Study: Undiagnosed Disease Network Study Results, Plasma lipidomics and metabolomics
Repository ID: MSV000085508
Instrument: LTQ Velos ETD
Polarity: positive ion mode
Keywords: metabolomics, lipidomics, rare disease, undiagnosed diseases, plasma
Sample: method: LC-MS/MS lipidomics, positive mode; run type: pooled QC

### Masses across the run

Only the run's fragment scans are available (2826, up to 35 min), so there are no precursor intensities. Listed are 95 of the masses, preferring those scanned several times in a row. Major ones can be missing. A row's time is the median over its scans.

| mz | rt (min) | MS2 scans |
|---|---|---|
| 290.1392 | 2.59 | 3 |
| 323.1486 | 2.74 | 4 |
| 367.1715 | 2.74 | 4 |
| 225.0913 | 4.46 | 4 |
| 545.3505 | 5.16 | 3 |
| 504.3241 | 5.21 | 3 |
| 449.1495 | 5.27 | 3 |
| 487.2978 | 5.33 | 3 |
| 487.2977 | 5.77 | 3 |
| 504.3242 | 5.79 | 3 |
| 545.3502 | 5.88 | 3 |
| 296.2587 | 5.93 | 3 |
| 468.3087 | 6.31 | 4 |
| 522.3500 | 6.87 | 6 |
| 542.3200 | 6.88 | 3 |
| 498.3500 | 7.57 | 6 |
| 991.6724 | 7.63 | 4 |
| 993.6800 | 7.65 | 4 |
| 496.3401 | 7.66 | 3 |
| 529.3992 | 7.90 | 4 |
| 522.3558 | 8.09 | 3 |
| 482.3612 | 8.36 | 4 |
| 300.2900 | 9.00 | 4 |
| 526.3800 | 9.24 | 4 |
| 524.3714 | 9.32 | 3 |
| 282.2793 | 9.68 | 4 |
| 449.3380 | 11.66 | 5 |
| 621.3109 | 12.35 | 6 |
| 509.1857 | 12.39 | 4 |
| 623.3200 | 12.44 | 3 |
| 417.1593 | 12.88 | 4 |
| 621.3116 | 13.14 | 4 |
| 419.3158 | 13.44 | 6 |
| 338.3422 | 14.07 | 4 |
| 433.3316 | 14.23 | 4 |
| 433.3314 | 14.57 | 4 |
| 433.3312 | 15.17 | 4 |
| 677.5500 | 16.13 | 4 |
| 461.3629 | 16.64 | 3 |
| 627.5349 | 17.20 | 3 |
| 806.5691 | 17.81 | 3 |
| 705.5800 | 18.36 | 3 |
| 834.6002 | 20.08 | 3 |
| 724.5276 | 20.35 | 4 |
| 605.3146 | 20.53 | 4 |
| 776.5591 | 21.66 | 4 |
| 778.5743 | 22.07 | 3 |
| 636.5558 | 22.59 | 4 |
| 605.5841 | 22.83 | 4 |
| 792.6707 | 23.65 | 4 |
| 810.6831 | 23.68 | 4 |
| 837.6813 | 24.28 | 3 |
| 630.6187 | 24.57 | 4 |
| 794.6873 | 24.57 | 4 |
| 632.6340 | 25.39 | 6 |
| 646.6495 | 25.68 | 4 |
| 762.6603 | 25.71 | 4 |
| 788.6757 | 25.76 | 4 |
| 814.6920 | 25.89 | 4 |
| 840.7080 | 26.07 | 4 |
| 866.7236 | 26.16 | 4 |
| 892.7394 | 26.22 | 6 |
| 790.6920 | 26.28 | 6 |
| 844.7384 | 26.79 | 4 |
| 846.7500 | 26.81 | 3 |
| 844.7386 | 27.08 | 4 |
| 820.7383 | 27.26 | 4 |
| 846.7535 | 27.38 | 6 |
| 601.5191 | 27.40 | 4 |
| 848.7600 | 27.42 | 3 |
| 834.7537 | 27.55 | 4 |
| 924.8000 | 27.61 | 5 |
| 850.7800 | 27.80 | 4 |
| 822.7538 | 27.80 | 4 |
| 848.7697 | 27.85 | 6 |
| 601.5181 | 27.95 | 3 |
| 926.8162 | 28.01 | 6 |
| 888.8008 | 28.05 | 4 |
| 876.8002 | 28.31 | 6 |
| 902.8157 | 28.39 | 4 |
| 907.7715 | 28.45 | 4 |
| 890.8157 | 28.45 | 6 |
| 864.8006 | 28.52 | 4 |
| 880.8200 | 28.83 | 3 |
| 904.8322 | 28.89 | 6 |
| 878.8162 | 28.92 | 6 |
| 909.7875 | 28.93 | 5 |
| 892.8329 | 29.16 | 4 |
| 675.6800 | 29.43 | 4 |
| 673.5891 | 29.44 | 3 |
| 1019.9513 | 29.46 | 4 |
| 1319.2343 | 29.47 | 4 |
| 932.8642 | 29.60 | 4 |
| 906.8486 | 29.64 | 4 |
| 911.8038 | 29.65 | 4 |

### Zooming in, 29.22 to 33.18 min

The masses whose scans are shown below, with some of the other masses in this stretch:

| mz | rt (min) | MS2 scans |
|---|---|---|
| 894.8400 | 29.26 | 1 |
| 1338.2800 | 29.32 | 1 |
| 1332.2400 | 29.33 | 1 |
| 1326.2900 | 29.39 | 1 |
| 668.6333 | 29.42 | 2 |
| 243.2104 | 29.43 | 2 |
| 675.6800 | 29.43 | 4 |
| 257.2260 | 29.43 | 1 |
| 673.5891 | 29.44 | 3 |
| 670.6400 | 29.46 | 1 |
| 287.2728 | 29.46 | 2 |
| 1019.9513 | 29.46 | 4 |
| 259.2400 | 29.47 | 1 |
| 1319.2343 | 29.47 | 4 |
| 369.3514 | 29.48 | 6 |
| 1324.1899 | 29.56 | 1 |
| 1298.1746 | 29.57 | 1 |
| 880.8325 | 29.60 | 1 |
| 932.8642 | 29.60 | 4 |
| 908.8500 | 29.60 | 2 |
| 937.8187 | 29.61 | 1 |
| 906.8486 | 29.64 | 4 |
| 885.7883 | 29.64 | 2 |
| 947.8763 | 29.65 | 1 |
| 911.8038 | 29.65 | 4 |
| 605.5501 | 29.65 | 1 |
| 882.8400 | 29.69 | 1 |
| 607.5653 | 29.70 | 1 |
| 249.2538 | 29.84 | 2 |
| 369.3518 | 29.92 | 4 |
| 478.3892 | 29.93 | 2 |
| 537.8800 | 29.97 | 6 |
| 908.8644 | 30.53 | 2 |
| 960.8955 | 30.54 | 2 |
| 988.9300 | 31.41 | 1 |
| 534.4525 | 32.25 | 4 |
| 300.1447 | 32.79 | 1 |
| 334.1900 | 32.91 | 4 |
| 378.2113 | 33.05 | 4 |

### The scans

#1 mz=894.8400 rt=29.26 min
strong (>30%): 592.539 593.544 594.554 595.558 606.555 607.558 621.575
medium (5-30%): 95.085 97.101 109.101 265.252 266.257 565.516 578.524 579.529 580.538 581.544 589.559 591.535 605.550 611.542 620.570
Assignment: Ion formula C56H110NO6+; adduct and structure open. The selected precursor is its M+2 isotope peak.

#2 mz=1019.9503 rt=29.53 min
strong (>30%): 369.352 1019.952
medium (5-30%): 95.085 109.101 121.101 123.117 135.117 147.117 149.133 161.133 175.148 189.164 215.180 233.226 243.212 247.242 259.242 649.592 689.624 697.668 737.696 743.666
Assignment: Ion C72H123O2+, likely [M+H]+ of C72H122O2; structure open. This scan alone may not settle the call. Confidence 0.71.
Candidates for C72H122O2 [M+H]+, with the chance of each: CC(C)CCCC(C)C1CCC2C3CC=C4CC(CCCCCCCCC=CCCCCCCCC(=O)OC5CCC6(C)C(=CCC7C6CCC6(C)C(C(C)CCCC(C)C)CCC76)C5)CCC4(C)C3CCC12C, p=0.25; something else, p=0.75
Peaks: 95.085: C7H11+; 109.101: C8H13+; 121.101: C9H13+; 123.117: C9H15+; 135.117: C10H15+; 147.117: C11H15+; 149.133: C11H17+; 161.133: C12H17+; 175.148: C13H19+; 189.164: C14H21+; 215.180: C16H23+; 233.226: C17H29+; 247.242: C18H31+; 259.242: C19H31+; 369.352: C27H45+; 649.592: C45H77O2+; 689.624: C48H81O2+; 737.696: C54H89+; 1019.952: C72H123O2+ precursor

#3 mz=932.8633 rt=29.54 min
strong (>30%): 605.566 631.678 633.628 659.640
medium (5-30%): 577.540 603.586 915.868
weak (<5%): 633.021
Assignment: Ion formula probably C59H114NO6+.

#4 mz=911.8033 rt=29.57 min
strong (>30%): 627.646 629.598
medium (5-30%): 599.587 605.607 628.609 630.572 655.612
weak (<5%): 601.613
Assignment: Ion C57H108NaO6+, likely [M+Na]+ of C57H108O6; structure open. This scan alone may not settle the call. Confidence 0.81.
Peaks: 627.646: C44H83O+

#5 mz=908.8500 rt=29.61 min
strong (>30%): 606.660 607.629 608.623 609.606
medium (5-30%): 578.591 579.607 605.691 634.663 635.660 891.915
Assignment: Ion formula probably C57H112NO6+. The selected precursor is its M+2 isotope peak. Confidence 0.60.

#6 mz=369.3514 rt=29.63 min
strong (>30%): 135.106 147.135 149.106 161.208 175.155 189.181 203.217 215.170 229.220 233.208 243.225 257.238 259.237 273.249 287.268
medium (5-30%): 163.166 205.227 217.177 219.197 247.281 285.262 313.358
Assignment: Ion formula probably C27H45+. This scan alone may not settle the call. Much of the strong signal is not assigned to this ion.

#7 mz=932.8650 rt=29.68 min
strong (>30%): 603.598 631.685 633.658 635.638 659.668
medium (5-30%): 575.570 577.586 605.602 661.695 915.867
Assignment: Ion formula C59H114NO6+; adduct and structure open. This scan alone may not settle the call.

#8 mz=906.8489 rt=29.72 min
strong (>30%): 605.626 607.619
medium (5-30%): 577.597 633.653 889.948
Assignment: Comes out with scan 4, and together they fit one molecule, C57H108O6, as [M+Na]+ there and [M+NH4]+ here. That would make the ion C57H112NO6+.
Peaks: 605.626: C41H81O2+; 633.653: C43H85O2+

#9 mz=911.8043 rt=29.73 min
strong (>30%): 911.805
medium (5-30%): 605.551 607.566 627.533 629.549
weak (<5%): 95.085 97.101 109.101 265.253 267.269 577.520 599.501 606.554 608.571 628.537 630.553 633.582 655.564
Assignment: Ion C57H108NaO6+, likely [M+Na]+ of C57H108O6; structure open. Confidence 0.87.
Peaks: 95.085: C7H11+; 97.101: C7H13+; 109.101: C8H13+; 265.253: C18H33O+; 267.269: C18H35O+; 577.520: C37H69O4+; 599.501: C37H68NaO4+; 605.551: C39H73O4+; 627.533: C39H72NaO4+; 655.564: C41H76NaO4+; 911.805: C57H108NaO6+ precursor

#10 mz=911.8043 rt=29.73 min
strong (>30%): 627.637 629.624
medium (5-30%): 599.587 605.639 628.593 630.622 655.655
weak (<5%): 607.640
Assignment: Ion formula C57H108NaO6+; adduct and structure open. This scan alone may not settle the call.

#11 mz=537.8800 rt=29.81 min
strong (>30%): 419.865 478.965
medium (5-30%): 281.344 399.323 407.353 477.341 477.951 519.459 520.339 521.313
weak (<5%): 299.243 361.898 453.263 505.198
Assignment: Likely inorganic or metal-containing ion. This scan alone may not settle the call. Confidence 0.78.

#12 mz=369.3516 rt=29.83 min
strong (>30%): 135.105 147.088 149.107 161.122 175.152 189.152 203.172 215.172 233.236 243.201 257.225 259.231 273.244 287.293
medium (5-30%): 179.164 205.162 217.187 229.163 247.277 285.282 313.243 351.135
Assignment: Ion formula C27H45+; adduct and structure open. This scan alone may not settle the call. Much of the strong signal is not assigned to this ion.

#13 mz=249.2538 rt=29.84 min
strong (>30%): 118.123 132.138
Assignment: By mass alone: 132.138 C7H18NO+, 118.123 C6H16NO+.

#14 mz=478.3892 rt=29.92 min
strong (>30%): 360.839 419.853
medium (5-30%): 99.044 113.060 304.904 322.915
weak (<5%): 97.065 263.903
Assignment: Ion formula probably C29H52NO4+. This scan alone may not settle the call. Much of the strong signal is not assigned to this ion.

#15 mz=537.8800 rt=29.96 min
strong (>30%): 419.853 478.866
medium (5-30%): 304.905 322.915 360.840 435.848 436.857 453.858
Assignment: Likely inorganic or metal-containing ion. Confidence 0.80.

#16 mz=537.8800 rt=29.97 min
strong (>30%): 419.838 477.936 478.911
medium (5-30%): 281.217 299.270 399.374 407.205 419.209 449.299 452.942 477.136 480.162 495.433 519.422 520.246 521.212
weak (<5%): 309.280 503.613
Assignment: Likely inorganic or metal-containing ion. This scan alone may not settle the call. Confidence 0.78.

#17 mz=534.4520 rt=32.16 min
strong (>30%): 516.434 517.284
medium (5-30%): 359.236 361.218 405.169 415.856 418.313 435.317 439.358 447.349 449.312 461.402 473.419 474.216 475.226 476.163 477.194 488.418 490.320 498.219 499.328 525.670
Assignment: Ion formula probably C33H60NO4+.

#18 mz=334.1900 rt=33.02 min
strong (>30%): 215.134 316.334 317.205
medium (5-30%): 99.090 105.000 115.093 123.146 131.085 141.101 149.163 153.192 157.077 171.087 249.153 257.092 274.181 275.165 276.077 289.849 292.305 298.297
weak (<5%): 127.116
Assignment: By mass alone: 171.087 C6H11N4O2+, 157.077 C10H9N2+, 131.085 C10H11+.

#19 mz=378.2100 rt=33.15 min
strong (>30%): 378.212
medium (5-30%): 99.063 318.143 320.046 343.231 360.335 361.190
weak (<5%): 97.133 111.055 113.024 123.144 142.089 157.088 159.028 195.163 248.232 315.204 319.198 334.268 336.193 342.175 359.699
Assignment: By mass alone: 113.024 C5H5O3+, 111.055 C5H7N2O+.

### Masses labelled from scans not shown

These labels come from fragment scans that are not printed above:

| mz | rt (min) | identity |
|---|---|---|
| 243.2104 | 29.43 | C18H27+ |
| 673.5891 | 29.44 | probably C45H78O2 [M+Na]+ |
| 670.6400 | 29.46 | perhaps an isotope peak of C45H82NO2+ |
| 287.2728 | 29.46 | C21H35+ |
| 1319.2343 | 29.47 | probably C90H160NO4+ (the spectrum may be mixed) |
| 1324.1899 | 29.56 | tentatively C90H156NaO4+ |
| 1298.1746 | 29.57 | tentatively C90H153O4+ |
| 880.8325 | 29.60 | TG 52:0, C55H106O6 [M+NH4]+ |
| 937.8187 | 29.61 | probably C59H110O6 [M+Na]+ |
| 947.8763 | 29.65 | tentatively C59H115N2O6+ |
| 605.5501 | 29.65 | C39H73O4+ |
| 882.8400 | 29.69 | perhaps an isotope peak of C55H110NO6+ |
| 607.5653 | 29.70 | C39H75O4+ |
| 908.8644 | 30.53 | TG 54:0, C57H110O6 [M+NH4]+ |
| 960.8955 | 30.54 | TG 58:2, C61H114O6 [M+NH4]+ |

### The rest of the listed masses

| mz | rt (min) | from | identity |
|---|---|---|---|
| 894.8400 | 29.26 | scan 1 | perhaps an isotope peak of C56H110NO6+ |
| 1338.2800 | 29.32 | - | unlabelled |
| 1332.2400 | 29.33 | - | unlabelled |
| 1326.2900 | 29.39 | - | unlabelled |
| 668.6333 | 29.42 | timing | probably [M+NH4]+ of the molecule that gives 673.5891 (C45H78O2) |
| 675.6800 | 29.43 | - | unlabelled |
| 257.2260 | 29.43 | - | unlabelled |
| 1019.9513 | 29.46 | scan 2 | probably C72H122O2 [M+H]+ |
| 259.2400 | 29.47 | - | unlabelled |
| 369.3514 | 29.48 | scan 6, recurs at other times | tentatively C27H45+ (the spectrum may be mixed) (perhaps background, or a peak's tail) |
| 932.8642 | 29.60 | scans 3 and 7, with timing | probably [M+NH4]+ of the molecule that gives 937.8187 (C59H110O6) |
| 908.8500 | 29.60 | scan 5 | perhaps an isotope peak of C57H112NO6+ |
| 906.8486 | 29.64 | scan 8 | probably C57H108O6 [M+NH4]+ |
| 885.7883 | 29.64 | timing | probably [M+Na]+ of the molecule that gives 880.8325 (TG 52:0) |
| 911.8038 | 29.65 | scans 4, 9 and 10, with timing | probably [M+Na]+ of the molecule that gives 906.8486 (C57H108O6) |
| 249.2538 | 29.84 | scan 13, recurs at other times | unlabelled (perhaps background, or a peak's tail) |
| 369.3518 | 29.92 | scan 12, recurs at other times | probably C27H45+ (the spectrum may be mixed) (perhaps background, or a peak's tail) |
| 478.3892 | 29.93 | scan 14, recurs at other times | tentatively C29H52NO4+ (the spectrum may be mixed) (perhaps background, or a peak's tail) |
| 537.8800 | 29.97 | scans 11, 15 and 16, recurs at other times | probably an inorganic or metal-containing ion (perhaps background, or a peak's tail) |
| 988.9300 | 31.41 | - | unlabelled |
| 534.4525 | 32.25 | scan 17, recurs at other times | tentatively C33H60NO4+ (perhaps background, or a peak's tail) |
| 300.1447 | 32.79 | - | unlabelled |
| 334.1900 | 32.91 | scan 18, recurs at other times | unlabelled (perhaps background, or a peak's tail) |
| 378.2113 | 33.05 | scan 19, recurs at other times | unlabelled (perhaps background, or a peak's tail) |

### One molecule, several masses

- At 29.44 min, 2 masses probably come from one molecule, C45H78O2: 673.5891 [M+Na]+ and 668.6333 [M+NH4]+.
- At 29.60 min, 2 masses probably come from one molecule, TG 52:0 (C55H106O6): 880.8325 [M+NH4]+ and 885.7883 [M+Na]+.
- At 29.61 min, 2 masses probably come from one molecule, C59H110O6: 937.8187 [M+Na]+ and 932.8642 [M+NH4]+.
- At 29.64 min, 2 masses probably come from one molecule, C57H108O6: 906.8486 [M+NH4]+ and 911.8038 [M+Na]+.